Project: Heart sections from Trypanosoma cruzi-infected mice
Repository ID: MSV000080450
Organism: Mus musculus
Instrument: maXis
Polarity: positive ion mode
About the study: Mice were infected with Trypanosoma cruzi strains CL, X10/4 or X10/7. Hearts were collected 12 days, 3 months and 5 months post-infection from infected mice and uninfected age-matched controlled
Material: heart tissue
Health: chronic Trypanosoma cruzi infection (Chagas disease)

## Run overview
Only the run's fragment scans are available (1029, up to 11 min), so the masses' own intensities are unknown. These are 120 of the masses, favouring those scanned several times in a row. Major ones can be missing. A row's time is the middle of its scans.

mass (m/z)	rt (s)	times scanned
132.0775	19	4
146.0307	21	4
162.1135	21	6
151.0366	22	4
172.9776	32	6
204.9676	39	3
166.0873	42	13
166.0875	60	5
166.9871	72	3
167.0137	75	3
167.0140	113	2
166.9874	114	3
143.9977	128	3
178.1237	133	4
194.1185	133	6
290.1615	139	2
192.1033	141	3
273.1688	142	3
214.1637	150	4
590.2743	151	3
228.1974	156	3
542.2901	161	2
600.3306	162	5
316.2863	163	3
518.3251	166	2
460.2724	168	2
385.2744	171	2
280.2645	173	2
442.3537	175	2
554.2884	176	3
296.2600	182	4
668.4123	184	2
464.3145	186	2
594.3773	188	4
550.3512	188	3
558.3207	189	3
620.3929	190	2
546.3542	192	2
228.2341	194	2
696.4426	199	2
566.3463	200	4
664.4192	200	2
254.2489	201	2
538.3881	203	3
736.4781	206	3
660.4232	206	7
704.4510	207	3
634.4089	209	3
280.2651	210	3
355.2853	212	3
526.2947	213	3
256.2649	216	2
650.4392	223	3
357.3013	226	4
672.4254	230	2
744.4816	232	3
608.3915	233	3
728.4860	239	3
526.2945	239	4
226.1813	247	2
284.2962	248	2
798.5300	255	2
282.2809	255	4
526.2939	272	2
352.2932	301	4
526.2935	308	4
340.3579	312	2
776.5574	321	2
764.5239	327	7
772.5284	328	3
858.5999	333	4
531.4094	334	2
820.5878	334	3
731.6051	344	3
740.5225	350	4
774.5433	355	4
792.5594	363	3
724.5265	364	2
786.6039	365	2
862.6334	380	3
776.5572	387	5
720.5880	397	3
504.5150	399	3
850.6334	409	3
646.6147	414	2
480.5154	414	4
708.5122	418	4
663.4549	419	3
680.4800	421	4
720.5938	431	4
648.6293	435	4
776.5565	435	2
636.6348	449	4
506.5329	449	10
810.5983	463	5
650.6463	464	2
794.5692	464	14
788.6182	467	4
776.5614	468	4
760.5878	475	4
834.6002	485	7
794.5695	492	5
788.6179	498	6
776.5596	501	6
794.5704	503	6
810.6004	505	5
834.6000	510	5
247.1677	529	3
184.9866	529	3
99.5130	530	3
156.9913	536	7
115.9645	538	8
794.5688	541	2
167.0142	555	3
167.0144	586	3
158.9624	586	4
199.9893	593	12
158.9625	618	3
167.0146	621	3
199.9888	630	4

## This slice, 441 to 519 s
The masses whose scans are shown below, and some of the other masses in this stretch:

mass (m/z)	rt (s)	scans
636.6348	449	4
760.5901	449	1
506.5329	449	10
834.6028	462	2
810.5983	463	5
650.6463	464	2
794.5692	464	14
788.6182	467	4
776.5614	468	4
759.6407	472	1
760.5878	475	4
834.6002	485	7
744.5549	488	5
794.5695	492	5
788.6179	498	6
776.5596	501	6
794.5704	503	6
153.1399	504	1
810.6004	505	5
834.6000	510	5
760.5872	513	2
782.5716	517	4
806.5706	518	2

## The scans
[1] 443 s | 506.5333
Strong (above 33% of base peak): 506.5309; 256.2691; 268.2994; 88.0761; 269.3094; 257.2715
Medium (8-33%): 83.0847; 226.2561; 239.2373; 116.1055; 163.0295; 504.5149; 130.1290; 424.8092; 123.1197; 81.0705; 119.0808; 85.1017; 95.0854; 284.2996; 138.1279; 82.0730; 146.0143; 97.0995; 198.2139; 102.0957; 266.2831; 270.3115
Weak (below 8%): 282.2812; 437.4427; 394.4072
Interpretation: Fragment formulas: 268.2994 C18H38N+, 88.0761 C4H10NO+, 83.0847 C6H11+. Likely formula C34H67NO ([M+H]+, ion C34H68NO+). Likely class: Fatty Acyls.
Chance of each structure for C34H67NO [M+H]+: N-[(Z)-octadec-9-enyl]hexadecanamide, CCCCCCCCC=CCCCCCCCCNC(=O)CCCCCCCCCCCCCCC 45% | something else 55%

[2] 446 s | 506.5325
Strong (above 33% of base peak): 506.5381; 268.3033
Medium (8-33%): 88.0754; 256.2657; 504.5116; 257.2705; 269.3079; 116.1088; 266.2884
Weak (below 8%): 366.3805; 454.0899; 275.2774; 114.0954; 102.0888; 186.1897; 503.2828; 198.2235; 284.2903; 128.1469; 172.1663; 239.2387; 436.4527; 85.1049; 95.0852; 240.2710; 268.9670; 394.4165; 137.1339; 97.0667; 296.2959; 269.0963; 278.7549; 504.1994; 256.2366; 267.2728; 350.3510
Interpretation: Formula candidates: C34H68NO+ 0.54. If C34H68NO+: fragments: 268.3033 C18H38N+, 256.2657 C16H34NO+, 88.0754 C4H10NO+.

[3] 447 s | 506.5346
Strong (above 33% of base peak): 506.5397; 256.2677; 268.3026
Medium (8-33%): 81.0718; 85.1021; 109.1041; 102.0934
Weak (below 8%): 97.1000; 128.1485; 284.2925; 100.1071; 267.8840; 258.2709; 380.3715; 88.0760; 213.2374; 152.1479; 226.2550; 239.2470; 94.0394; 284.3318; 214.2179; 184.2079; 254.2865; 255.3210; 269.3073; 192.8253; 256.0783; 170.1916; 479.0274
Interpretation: By mass alone: 102.0934 C5H12NO+, 97.1000 C7H13+, 88.0760 C4H10NO+, 85.1021 C6H13+, 81.0718 C6H9+.

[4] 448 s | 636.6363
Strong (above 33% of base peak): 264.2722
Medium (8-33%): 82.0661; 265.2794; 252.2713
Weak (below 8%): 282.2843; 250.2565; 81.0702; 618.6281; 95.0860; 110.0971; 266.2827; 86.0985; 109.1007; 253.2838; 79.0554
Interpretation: Tentatively the lipid Cer 41:1;O2 (C41H81NO3, [M+H]+). A better scan would help confirm this.

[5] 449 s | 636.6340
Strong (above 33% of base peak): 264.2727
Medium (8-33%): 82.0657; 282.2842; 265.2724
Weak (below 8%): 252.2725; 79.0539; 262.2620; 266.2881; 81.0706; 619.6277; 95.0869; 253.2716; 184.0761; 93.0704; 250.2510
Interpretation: Ion formula probably C41H82NO3+. A better scan would help confirm this. Some main peaks are unassigned, so the spectrum may be mixed.

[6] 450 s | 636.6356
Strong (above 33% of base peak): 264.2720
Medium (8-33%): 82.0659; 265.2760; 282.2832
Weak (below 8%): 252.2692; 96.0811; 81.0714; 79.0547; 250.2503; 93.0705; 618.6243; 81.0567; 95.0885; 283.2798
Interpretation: Assigned product ions: 264.2720 C18H34N+, 82.0659 C5H8N+. Tentatively the lipid Cer 41:1;O2 (C41H81NO3, [M+H]+).

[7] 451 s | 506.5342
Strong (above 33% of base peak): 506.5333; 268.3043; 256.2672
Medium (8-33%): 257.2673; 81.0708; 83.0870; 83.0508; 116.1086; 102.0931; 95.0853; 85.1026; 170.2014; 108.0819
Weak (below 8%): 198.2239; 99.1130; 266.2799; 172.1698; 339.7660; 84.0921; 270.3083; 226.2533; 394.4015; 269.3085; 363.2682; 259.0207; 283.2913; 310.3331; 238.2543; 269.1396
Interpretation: Fragments: 116.1086 C6H14NO+, 102.0931 C5H12NO+, 95.0853 C7H11+, 83.0870 C6H11+, 83.0508 C5H7O+, 81.0708 C6H9+. Likely formula C34H67NO ([M+H]+, ion C34H68NO+).

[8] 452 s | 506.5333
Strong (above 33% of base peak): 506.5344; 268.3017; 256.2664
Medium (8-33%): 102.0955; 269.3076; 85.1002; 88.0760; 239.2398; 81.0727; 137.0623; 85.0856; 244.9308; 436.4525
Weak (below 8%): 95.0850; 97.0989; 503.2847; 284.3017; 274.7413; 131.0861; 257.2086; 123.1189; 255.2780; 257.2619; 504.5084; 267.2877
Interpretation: Assigned product ions: 268.3017 C18H38N+, 256.2664 C16H34NO+, 85.1002 C6H13+. Ion formula probably C34H68NO+.
Chance of each structure for C34H67NO [M+H]+: N-[(Z)-octadec-9-enyl]hexadecanamide, CCCCCCCCC=CCCCCCCCCNC(=O)CCCCCCCCCCCCCCC 25% | something else 75%

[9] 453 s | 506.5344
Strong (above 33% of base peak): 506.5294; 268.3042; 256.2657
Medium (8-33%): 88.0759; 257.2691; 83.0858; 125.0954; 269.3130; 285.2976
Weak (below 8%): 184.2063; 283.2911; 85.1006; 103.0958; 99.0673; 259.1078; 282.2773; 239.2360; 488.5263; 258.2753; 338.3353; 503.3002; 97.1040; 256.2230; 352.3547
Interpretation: Likely formula C34H67NO ([M+H]+, ion C34H68NO+). A better scan would help confirm this.
Chance of each structure for C34H67NO [M+H]+: N-[(Z)-octadec-9-enyl]hexadecanamide, CCCCCCCCC=CCCCCCCCCNC(=O)CCCCCCCCCCCCCCC 41% | something else 59%

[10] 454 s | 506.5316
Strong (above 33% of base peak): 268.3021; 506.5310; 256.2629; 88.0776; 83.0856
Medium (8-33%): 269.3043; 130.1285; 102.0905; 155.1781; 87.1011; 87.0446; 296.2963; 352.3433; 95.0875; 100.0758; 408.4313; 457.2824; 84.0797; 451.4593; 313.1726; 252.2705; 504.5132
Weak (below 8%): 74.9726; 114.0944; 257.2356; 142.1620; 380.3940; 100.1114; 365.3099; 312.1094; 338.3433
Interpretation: Likely formula C34H67NO ([M+H]+, ion C34H68NO+). Likely class: Fatty Acyls.
Chance of each structure for C34H67NO [M+H]+: N-[(Z)-octadec-9-enyl]hexadecanamide, CCCCCCCCC=CCCCCCCCCNC(=O)CCCCCCCCCCCCCCC 43% | something else 57%

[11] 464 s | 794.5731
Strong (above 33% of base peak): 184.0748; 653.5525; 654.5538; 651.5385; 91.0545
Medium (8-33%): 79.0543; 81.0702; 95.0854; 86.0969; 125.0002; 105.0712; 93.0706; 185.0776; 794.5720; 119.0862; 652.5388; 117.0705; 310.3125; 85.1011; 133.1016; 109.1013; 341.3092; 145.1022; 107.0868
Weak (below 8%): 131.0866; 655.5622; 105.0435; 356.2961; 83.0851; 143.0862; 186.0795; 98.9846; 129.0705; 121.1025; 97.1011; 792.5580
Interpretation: Mass differences fit C2H8NO4P to 653.5525. Fragments: 95.0854 C7H11+, 91.0545 C7H7+, 81.0702 C6H9+, 79.0543 C6H7+. Ion formula probably C45H81NO8P+. Likely class: Glycerophospholipids.

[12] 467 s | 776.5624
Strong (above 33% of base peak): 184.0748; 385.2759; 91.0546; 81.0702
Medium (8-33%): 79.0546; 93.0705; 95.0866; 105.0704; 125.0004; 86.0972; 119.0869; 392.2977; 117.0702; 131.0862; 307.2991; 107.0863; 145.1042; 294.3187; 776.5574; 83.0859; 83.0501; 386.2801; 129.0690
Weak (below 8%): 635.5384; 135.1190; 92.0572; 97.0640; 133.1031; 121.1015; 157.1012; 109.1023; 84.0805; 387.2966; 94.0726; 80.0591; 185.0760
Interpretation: Peaks explained: 91.0546 C7H7+, 81.0702 C6H9+, 79.0546 C6H7+. Ion formula probably C45H79NO7P+. Likely class: Glycerophospholipids.

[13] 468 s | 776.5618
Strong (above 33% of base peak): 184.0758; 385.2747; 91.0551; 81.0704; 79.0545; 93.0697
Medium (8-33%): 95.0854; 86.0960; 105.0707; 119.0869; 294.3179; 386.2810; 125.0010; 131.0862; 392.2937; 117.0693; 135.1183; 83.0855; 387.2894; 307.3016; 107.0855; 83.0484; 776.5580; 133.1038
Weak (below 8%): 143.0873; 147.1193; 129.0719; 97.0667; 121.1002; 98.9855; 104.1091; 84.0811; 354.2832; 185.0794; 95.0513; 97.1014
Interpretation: Fragments: 93.0697 C7H9+, 91.0551 C7H7+, 81.0704 C6H9+, 79.0545 C6H7+. Ion formula probably C45H79NO7P+. Likely class: Glycerophospholipids.

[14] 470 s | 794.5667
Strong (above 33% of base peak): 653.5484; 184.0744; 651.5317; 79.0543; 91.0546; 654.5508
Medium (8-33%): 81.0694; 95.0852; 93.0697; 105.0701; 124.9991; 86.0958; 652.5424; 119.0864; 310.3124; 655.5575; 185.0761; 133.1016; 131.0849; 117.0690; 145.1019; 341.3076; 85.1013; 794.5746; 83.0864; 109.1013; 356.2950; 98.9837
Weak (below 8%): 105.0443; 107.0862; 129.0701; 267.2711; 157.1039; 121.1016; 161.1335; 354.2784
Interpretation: Mass differences fit C2H8NO4P to 653.5484. Fragments: 95.0852 C7H11+, 91.0546 C7H7+, 81.0694 C6H9+, 79.0543 C6H7+. The ion is C45H81NO8P+. Likely class: Glycerophospholipids.

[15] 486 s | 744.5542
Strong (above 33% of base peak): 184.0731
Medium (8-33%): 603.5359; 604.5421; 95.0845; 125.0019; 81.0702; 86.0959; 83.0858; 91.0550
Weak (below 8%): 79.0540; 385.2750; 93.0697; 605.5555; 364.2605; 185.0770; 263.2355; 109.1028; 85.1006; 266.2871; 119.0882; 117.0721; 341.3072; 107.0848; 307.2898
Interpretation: Mass differences fit C2H8NO4P to 603.5359. Assigned ions: 604.5421 C35H75NO4P+, 603.5359 C39H71O4+. Ion formula probably C41H79NO8P+. Likely class: Glycerophospholipids.

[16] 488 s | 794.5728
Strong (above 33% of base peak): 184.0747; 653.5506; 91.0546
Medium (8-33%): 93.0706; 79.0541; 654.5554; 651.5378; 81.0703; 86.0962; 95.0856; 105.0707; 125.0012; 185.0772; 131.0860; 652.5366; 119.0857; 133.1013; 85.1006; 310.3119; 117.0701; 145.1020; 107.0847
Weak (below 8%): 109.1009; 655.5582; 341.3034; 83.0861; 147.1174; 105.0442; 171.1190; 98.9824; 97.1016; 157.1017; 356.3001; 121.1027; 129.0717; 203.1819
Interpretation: Mass differences fit C2H8NO4P to 653.5506. Fragment formulas: 93.0706 C7H9+, 91.0546 C7H7+, 81.0703 C6H9+, 79.0541 C6H7+. Ion formula probably C45H81NO8P+. Likely class: Glycerophospholipids.

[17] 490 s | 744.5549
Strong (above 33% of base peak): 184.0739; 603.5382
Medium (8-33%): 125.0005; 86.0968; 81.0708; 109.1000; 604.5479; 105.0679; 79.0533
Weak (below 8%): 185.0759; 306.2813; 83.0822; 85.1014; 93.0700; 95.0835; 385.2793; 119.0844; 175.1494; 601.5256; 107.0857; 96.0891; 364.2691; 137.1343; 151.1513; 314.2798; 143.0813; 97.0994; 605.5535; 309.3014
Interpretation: Mass differences fit C2H8NO4P to 603.5382. Assigned product ions: 603.5382 C39H71O4+, 86.0968 C5H12N+. Ion formula probably C41H79NO8P+. Likely class: Glycerophospholipids.

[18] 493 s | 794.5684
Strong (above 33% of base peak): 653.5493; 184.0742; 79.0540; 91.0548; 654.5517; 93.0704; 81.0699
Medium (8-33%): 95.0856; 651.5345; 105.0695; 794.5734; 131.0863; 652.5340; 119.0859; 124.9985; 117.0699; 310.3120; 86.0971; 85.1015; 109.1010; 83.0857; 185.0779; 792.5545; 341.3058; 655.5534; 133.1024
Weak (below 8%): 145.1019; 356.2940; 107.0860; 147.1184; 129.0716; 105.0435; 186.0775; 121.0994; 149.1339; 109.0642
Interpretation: Mass differences fit C2H8NO4P to 653.5493. Assigned ions: 91.0548 C7H7+, 79.0540 C6H7+. The ion is C45H81NO8P+. Likely class: Glycerophospholipids.

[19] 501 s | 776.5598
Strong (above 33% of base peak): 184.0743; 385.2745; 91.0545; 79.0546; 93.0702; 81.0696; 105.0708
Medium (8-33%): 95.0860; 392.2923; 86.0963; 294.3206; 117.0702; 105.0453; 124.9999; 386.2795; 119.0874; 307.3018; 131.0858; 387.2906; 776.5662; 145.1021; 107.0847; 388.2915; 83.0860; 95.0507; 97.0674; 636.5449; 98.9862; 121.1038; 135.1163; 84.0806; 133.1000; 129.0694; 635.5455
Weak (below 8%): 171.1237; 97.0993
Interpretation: Fragment formulas: 93.0702 C7H9+, 91.0545 C7H7+, 79.0546 C6H7+. Ion formula probably C45H79NO7P+. Likely class: Glycerophospholipids.

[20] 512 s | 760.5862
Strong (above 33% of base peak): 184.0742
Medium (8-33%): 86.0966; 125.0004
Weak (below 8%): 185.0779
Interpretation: phosphatidylcholine; PC 34:1; C42H82NO8P; [M+H]+.

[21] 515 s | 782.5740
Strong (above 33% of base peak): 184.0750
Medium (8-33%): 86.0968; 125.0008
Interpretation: Appears at about the same time as scan 20, and together they fit one molecule, C42H82NO8P, as [M+H]+ there and [M+Na]+ here. The ion is then C42H82NNaO8P+.

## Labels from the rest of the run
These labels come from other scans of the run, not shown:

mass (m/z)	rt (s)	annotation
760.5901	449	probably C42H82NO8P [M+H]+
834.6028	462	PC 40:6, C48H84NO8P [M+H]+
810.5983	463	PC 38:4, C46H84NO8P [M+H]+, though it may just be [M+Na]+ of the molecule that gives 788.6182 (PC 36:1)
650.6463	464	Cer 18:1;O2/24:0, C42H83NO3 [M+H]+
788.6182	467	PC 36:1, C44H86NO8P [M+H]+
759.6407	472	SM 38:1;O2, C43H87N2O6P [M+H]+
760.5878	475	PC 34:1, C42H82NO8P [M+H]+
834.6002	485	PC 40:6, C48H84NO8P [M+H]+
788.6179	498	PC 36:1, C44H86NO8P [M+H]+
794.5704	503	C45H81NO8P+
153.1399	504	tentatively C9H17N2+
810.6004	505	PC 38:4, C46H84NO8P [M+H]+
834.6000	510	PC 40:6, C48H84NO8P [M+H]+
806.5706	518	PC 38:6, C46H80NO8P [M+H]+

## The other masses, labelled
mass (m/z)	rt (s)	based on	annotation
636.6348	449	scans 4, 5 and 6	tentatively Cer 41:1;O2, C41H81NO3 [M+H]+
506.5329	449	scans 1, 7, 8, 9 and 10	probably C34H67NO [M+H]+
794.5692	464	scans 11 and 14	tentatively C45H81NO8P+
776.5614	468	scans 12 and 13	tentatively C45H79NO7P+
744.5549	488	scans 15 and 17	tentatively C41H79NO8P+
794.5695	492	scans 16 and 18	tentatively C45H81NO8P+
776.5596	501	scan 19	tentatively C45H79NO7P+
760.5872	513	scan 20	PC 34:1, C42H82NO8P [M+H]+
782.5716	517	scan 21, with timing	probably [M+Na]+ of the molecule that gives 760.5872 (PC 34:1)

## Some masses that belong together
- At 513 s, 2 masses probably come from one molecule, PC 34:1 (C42H82NO8P): 760.5872 [M+H]+ and 782.5716 [M+Na]+.